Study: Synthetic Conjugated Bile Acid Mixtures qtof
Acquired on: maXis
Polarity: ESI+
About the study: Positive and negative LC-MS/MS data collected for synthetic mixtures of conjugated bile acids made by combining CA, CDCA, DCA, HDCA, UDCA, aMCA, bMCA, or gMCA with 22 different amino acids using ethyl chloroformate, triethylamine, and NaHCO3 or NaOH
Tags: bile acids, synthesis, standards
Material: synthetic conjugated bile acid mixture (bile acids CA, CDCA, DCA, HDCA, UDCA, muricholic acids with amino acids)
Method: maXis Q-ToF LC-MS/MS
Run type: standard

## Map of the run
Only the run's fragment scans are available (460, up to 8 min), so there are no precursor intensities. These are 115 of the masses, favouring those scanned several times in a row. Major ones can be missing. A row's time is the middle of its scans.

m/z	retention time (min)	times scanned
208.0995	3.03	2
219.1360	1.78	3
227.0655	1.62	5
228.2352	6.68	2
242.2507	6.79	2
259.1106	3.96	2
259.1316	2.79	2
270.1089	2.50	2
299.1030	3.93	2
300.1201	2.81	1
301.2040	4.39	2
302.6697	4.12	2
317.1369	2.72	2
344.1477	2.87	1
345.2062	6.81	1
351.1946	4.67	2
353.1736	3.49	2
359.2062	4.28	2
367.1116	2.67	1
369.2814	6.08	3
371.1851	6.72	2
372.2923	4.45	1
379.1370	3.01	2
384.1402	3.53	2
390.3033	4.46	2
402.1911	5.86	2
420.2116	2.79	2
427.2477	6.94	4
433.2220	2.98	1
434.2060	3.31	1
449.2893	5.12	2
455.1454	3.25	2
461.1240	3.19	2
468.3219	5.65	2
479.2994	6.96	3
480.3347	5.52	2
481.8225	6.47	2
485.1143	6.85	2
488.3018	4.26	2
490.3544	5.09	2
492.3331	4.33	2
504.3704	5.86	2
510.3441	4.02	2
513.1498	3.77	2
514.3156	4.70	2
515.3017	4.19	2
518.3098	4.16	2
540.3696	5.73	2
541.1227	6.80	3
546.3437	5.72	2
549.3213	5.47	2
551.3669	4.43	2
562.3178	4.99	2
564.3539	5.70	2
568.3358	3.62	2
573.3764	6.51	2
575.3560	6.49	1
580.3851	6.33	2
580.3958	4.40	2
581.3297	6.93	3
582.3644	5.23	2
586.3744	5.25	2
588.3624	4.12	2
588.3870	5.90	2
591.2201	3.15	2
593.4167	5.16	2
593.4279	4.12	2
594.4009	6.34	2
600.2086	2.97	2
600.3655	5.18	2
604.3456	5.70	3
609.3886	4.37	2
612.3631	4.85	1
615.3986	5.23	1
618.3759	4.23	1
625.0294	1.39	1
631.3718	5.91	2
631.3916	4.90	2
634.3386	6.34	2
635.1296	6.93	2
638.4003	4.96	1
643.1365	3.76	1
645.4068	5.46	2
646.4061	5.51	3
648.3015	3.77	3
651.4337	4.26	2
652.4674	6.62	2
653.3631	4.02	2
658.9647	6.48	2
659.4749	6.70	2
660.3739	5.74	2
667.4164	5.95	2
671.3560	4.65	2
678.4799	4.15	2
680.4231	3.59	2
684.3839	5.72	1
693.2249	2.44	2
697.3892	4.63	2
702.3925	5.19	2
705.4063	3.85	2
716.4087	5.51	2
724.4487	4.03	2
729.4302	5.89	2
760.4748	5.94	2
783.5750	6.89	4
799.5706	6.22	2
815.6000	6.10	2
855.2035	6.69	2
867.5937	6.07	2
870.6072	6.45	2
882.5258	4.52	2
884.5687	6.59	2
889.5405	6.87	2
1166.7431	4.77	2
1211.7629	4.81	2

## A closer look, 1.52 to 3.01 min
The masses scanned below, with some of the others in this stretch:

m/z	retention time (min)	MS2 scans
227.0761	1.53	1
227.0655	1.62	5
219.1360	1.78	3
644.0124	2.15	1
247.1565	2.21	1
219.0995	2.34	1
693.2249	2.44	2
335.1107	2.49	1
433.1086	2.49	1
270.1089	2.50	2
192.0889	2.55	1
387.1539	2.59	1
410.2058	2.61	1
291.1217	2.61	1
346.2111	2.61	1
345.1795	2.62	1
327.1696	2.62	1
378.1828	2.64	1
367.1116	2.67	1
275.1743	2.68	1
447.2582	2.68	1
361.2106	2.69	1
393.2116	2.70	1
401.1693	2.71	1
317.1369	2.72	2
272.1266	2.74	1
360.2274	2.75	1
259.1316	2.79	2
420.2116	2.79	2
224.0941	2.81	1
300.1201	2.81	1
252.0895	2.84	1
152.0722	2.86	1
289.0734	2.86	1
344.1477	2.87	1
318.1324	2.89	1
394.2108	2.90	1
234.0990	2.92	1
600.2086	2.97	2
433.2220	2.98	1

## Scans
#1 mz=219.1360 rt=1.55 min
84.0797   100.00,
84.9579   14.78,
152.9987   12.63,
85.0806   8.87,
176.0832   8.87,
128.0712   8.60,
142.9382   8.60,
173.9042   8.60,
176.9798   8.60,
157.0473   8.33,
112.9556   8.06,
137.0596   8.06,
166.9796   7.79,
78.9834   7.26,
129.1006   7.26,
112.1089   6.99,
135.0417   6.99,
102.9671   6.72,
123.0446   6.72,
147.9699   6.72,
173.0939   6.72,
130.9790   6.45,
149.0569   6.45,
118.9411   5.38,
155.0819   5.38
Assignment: C9H19N2O4+; most likely C9H18N2O4 as [M+H]+. No structure assigned. A better scan would help confirm this.
Annotated peaks: 84.0797 C5H10N+; 123.0446 C7H7O2+; 128.0712 C6H10NO2+ loss of C3H9NO2; 135.0417 C3H7N2O4+ loss of C6H12; 137.0596 C8H9O2+; 149.0569 C4H9N2O4+ loss of C5H10; 155.0819 C7H11N2O2+; 173.0939 C7H13N2O3+ loss of C2H6O

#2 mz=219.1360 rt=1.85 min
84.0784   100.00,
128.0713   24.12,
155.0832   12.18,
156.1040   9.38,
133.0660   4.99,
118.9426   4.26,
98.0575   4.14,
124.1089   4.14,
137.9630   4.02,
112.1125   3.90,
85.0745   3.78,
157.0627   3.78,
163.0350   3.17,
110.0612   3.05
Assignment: Composition C9H19N2O4+; not identified further. A better scan would help confirm this.

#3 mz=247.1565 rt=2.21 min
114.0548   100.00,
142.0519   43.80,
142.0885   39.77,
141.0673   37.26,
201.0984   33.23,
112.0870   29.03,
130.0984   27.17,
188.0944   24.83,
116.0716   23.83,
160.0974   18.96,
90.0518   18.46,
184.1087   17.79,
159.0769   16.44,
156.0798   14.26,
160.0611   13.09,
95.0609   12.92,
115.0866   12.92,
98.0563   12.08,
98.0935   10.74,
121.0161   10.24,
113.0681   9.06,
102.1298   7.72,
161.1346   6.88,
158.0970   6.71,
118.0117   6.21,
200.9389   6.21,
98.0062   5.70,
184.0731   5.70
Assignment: Low-mass fragments fit 115.0866 C5H11N2O+, 102.1298 C6H16N+. No formula scored well. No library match.

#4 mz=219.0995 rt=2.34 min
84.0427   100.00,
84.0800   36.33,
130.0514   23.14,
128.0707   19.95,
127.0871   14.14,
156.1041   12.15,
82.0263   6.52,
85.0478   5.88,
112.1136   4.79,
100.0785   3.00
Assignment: C8H15N2O5+; most likely C8H14N2O5 as [M+H]+. No structure assigned.

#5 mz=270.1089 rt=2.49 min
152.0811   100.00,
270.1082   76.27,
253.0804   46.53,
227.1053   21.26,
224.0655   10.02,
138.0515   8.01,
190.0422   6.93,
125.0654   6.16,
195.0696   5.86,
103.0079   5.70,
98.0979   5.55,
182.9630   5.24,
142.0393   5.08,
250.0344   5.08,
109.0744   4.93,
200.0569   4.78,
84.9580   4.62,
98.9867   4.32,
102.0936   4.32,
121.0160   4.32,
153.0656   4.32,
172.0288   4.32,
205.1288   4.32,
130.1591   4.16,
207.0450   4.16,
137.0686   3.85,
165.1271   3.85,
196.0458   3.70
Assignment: C9H17N3NaO5+; most likely C9H17N3O5 as [M+Na]+. No structure assigned. A better scan would help confirm this.
Annotated peaks: 98.0979 C6H12N+; 102.0936 C5H12NO+; 109.0744 C4H10N2Na+; 200.0569 C8H10NO5+; 224.0655 C7H11N3NaO4+ loss of C2H6O; 253.0804 C9H14N2NaO5+ loss of NH3; 270.1082 C9H17N3NaO5+ (precursor)

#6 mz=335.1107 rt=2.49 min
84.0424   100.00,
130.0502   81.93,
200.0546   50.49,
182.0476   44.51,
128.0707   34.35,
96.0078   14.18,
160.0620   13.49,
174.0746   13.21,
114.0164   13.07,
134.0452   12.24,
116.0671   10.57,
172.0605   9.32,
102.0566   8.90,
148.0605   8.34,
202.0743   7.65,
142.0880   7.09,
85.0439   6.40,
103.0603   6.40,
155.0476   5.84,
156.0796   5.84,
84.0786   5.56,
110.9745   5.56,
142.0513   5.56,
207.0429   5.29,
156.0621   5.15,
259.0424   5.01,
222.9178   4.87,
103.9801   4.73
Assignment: Low-mass fragments fit 102.0566 C4H8NO2+. No formula scored well. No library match.

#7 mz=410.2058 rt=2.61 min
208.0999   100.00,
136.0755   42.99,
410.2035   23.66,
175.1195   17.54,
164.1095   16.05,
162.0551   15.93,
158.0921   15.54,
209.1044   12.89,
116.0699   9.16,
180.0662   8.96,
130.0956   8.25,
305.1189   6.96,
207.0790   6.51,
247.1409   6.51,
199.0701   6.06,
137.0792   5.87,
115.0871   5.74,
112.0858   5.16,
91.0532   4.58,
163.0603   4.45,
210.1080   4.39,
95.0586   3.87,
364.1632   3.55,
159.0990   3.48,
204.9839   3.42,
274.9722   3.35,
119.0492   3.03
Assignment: Low-mass fragments fit 116.0699 C5H10NO2+, 115.0871 C5H11N2O+. No formula scored well. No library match.

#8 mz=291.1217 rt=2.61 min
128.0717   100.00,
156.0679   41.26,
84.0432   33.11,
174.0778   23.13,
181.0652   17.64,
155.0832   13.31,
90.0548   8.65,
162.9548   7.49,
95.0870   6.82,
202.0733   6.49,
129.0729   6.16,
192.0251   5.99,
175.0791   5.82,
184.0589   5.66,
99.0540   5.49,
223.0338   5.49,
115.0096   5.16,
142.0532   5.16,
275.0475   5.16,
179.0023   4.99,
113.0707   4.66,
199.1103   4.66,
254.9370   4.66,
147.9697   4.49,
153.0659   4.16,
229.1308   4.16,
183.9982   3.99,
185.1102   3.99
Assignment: Low-mass fragments fit 95.0870 C7H11+, 90.0548 C3H8NO2+. No formula scored well. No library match.

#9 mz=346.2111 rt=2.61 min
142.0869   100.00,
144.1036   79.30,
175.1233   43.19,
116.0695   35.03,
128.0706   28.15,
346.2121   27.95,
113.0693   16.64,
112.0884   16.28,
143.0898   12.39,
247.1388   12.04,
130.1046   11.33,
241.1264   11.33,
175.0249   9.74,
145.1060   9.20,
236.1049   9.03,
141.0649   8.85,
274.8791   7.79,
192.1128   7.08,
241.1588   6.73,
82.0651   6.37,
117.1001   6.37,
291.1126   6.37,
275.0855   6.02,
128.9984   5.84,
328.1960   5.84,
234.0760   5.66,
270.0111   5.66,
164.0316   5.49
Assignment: Low-mass fragments fit 116.0695 C5H10NO2+. No formula scored well. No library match.

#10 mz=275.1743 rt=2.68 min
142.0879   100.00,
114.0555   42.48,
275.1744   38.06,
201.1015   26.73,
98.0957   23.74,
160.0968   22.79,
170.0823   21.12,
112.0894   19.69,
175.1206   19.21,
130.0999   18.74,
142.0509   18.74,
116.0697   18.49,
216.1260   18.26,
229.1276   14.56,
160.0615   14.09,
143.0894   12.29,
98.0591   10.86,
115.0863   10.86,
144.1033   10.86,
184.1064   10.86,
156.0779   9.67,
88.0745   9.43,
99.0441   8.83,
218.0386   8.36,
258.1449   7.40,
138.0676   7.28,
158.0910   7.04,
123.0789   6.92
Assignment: Ion formula probably C11H23N4O4+.
Annotated peaks: 98.0957 C6H12N+; 99.0441 C5H7O2+; 114.0555 C5H8NO2+; 115.0863 C5H11N2O+; 138.0676 C6H8N3O+; 142.0509 C6H8NO3+; 142.0879 C7H12NO2+; 144.1033 C7H14NO2+; 156.0779 C6H10N3O2+; 160.0615 C6H10NO4+; 160.0968 C7H14NO3+; 170.0823 C8H12NO3+; 175.1206 C6H15N4O2+; 216.1260 C10H18NO4+ loss of CH5N3; 258.1449 C11H20N3O4+ loss of NH3; 275.1744 C11H23N4O4+ (precursor)

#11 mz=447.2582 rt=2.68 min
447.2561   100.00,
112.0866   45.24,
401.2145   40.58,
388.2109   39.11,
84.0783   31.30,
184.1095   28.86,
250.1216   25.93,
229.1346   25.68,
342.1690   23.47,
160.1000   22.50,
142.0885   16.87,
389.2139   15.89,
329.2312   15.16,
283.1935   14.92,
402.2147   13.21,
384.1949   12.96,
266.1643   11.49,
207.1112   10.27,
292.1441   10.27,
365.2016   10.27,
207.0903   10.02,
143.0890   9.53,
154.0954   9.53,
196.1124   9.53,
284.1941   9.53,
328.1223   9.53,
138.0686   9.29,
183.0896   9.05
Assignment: Mass differences fit C2H6O to 401.2145. Low-mass fragments fit 142.0885 C7H12NO2+. No formula scored well. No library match.

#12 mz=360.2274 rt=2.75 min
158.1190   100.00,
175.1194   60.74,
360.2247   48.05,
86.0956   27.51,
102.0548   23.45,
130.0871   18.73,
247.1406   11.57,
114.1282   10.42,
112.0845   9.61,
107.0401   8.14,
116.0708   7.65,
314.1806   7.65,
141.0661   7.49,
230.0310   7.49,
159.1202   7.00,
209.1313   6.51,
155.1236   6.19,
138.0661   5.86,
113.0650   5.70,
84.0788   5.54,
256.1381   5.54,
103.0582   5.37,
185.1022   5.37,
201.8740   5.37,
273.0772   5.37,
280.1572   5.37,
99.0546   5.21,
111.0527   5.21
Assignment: Low-mass fragments fit 116.0708 C5H10NO2+, 114.1282 C7H16N+, 102.0548 C4H8NO2+, 86.0956 C5H12N+. Possible markers: 86.0956 (leucine or isoleucine immonium). No formula scored well. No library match.

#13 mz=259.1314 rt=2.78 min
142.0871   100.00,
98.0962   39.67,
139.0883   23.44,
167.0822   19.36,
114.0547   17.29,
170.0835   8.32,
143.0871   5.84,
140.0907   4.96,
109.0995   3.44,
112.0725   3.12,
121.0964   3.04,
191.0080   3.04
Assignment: C11H19N2O5+; most likely C11H18N2O5 as [M+H]+. No structure assigned.
Annotated peaks: 98.0962 C6H12N+; 114.0547 C5H8NO2+; 139.0883 C7H11N2O+; 142.0871 C7H12NO2+; 167.0822 C8H11N2O2+ loss of C3H8O3; 170.0835 C8H12NO3+ loss of C3H7NO2
Structure candidates for C11H18N2O5 [M+H]+, most likely first: 11% CCOC(=O)N1CCCC1C(=O)NC(C)C(=O)O (in silico); 89% none of these

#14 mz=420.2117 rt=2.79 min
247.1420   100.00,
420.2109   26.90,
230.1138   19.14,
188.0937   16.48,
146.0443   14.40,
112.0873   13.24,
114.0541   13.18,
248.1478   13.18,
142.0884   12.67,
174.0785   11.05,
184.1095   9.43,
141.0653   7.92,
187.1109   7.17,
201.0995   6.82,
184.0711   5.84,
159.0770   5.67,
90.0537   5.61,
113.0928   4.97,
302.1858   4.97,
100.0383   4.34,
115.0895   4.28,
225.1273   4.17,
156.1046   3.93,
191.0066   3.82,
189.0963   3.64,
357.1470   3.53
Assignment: Low-mass fragments fit 142.0884 C7H12NO2+, 90.0537 C3H8NO2+. No formula scored well. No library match.

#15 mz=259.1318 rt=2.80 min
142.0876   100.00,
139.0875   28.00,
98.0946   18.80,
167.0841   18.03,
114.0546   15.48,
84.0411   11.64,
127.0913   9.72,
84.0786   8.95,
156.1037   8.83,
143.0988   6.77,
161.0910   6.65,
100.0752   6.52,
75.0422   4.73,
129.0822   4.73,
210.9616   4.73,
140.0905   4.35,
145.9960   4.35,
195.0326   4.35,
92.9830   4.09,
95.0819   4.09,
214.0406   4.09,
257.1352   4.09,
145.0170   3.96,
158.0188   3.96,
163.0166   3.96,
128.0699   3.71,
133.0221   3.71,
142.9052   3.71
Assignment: C11H19N2O5+; most likely C11H18N2O5 as [M+H]+. No structure assigned. A better scan would help confirm this.
Annotated peaks: 100.0752 C5H10NO+; 114.0546 C5H8NO2+; 139.0875 C7H11N2O+; 142.0876 C7H12NO2+; 156.1037 C8H14NO2+; 167.0841 C8H11N2O2+ loss of C3H8O3

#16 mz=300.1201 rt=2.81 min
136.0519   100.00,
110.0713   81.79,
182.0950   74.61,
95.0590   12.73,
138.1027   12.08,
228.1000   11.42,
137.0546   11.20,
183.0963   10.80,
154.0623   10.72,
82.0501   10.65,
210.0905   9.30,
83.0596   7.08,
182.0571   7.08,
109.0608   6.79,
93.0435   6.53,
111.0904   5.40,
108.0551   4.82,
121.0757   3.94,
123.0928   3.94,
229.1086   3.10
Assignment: Mass differences fit C6H10O4 to 154.0623. Tentative formulas, best first: C12H18N3O6+ 0.18. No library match.

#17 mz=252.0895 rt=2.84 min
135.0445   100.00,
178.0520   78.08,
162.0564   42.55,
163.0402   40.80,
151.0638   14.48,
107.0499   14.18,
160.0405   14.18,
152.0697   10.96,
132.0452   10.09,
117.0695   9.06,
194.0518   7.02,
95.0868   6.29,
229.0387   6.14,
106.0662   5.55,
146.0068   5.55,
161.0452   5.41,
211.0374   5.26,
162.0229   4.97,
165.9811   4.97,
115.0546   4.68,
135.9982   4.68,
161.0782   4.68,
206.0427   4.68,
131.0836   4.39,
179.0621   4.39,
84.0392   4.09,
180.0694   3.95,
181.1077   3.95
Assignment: Probably not a sample metabolite as such: calcium adduct ion, CaC8H20O6+.

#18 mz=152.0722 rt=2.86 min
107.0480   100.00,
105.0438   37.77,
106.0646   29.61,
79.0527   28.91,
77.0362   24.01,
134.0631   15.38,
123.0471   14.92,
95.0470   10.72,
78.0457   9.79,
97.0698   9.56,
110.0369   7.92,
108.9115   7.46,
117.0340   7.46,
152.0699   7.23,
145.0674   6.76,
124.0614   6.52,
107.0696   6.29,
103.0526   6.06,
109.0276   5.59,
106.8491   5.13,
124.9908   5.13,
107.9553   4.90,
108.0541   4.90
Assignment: Composition C8H10NO2+; not identified further. A better scan would help confirm this.

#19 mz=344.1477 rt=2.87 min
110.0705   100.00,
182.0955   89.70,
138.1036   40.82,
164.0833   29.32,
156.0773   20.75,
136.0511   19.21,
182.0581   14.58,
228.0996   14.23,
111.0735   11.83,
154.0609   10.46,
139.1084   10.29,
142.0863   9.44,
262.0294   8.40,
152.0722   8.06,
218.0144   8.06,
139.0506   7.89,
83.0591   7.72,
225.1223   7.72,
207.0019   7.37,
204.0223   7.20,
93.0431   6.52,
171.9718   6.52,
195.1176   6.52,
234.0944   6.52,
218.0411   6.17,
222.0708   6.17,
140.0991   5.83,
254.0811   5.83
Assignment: Mass differences fit C6H10O5 to 182.0955, C6H12O6 to 164.0833. No formula scored well. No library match.

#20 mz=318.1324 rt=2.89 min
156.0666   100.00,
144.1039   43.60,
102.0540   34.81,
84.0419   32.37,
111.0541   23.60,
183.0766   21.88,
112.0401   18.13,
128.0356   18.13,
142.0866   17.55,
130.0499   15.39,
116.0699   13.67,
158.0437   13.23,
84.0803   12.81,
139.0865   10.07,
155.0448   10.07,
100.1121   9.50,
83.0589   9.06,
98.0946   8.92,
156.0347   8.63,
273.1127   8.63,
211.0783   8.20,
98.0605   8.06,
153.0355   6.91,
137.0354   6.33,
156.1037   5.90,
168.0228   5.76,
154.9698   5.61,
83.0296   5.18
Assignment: Low-mass fragments fit 116.0699 C5H10NO2+, 102.0540 C4H8NO2+, 100.1121 C6H14N+, 84.0803 C5H10N+. No formula scored well. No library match.

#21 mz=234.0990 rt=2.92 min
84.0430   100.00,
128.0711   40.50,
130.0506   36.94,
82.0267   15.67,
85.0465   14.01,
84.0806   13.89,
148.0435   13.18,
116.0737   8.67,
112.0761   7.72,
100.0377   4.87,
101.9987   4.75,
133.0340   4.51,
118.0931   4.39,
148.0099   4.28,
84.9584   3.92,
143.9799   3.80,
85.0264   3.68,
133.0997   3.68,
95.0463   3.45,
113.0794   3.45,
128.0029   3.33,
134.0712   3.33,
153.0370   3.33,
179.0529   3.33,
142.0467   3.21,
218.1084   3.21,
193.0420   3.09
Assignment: Low-mass fragments fit 84.0806 C5H10N+. No formula scored well. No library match.

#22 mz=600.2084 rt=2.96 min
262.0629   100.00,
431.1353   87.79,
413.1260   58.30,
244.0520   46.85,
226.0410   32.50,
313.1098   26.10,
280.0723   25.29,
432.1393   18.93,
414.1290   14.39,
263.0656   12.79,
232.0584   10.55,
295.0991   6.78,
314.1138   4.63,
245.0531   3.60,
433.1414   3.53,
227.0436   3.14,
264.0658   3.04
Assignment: Tentative formulas, best first: C30H34NO12+ 0.17. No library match.

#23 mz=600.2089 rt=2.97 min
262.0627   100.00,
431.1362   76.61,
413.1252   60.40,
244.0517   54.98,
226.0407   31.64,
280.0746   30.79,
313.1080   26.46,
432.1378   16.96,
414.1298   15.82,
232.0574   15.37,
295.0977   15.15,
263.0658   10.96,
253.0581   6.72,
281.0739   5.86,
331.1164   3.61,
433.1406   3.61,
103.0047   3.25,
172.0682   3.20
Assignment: Tentative formulas, best first: C30H34NO12+ 0.18. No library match.

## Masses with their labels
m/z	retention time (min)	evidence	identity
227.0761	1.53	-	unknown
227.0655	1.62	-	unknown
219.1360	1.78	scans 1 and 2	probably C9H18N2O4 [M+H]+
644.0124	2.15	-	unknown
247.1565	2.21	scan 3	unknown
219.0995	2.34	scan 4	probably C8H14N2O5 [M+H]+
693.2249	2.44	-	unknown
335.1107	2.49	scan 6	unknown
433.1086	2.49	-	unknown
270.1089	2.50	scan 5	probably C9H17N3O5 [M+Na]+
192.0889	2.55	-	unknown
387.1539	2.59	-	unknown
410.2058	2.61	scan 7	unknown
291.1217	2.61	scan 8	unknown
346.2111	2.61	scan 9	unknown
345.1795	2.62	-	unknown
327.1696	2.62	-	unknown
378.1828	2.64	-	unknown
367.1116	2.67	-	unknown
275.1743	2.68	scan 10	tentatively C11H23N4O4+
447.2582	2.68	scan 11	unknown
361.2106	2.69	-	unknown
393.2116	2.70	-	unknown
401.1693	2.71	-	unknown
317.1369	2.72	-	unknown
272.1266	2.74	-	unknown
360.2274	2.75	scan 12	unknown
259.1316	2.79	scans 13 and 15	probably C11H18N2O5 [M+H]+
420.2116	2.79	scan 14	unknown
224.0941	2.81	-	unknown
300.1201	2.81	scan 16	unknown
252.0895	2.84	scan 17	probably a calcium adduct ion
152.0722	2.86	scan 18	probably C8H10NO2+
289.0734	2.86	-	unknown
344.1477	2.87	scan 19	unknown
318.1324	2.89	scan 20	unknown
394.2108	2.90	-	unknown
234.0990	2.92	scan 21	unknown
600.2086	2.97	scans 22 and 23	unknown
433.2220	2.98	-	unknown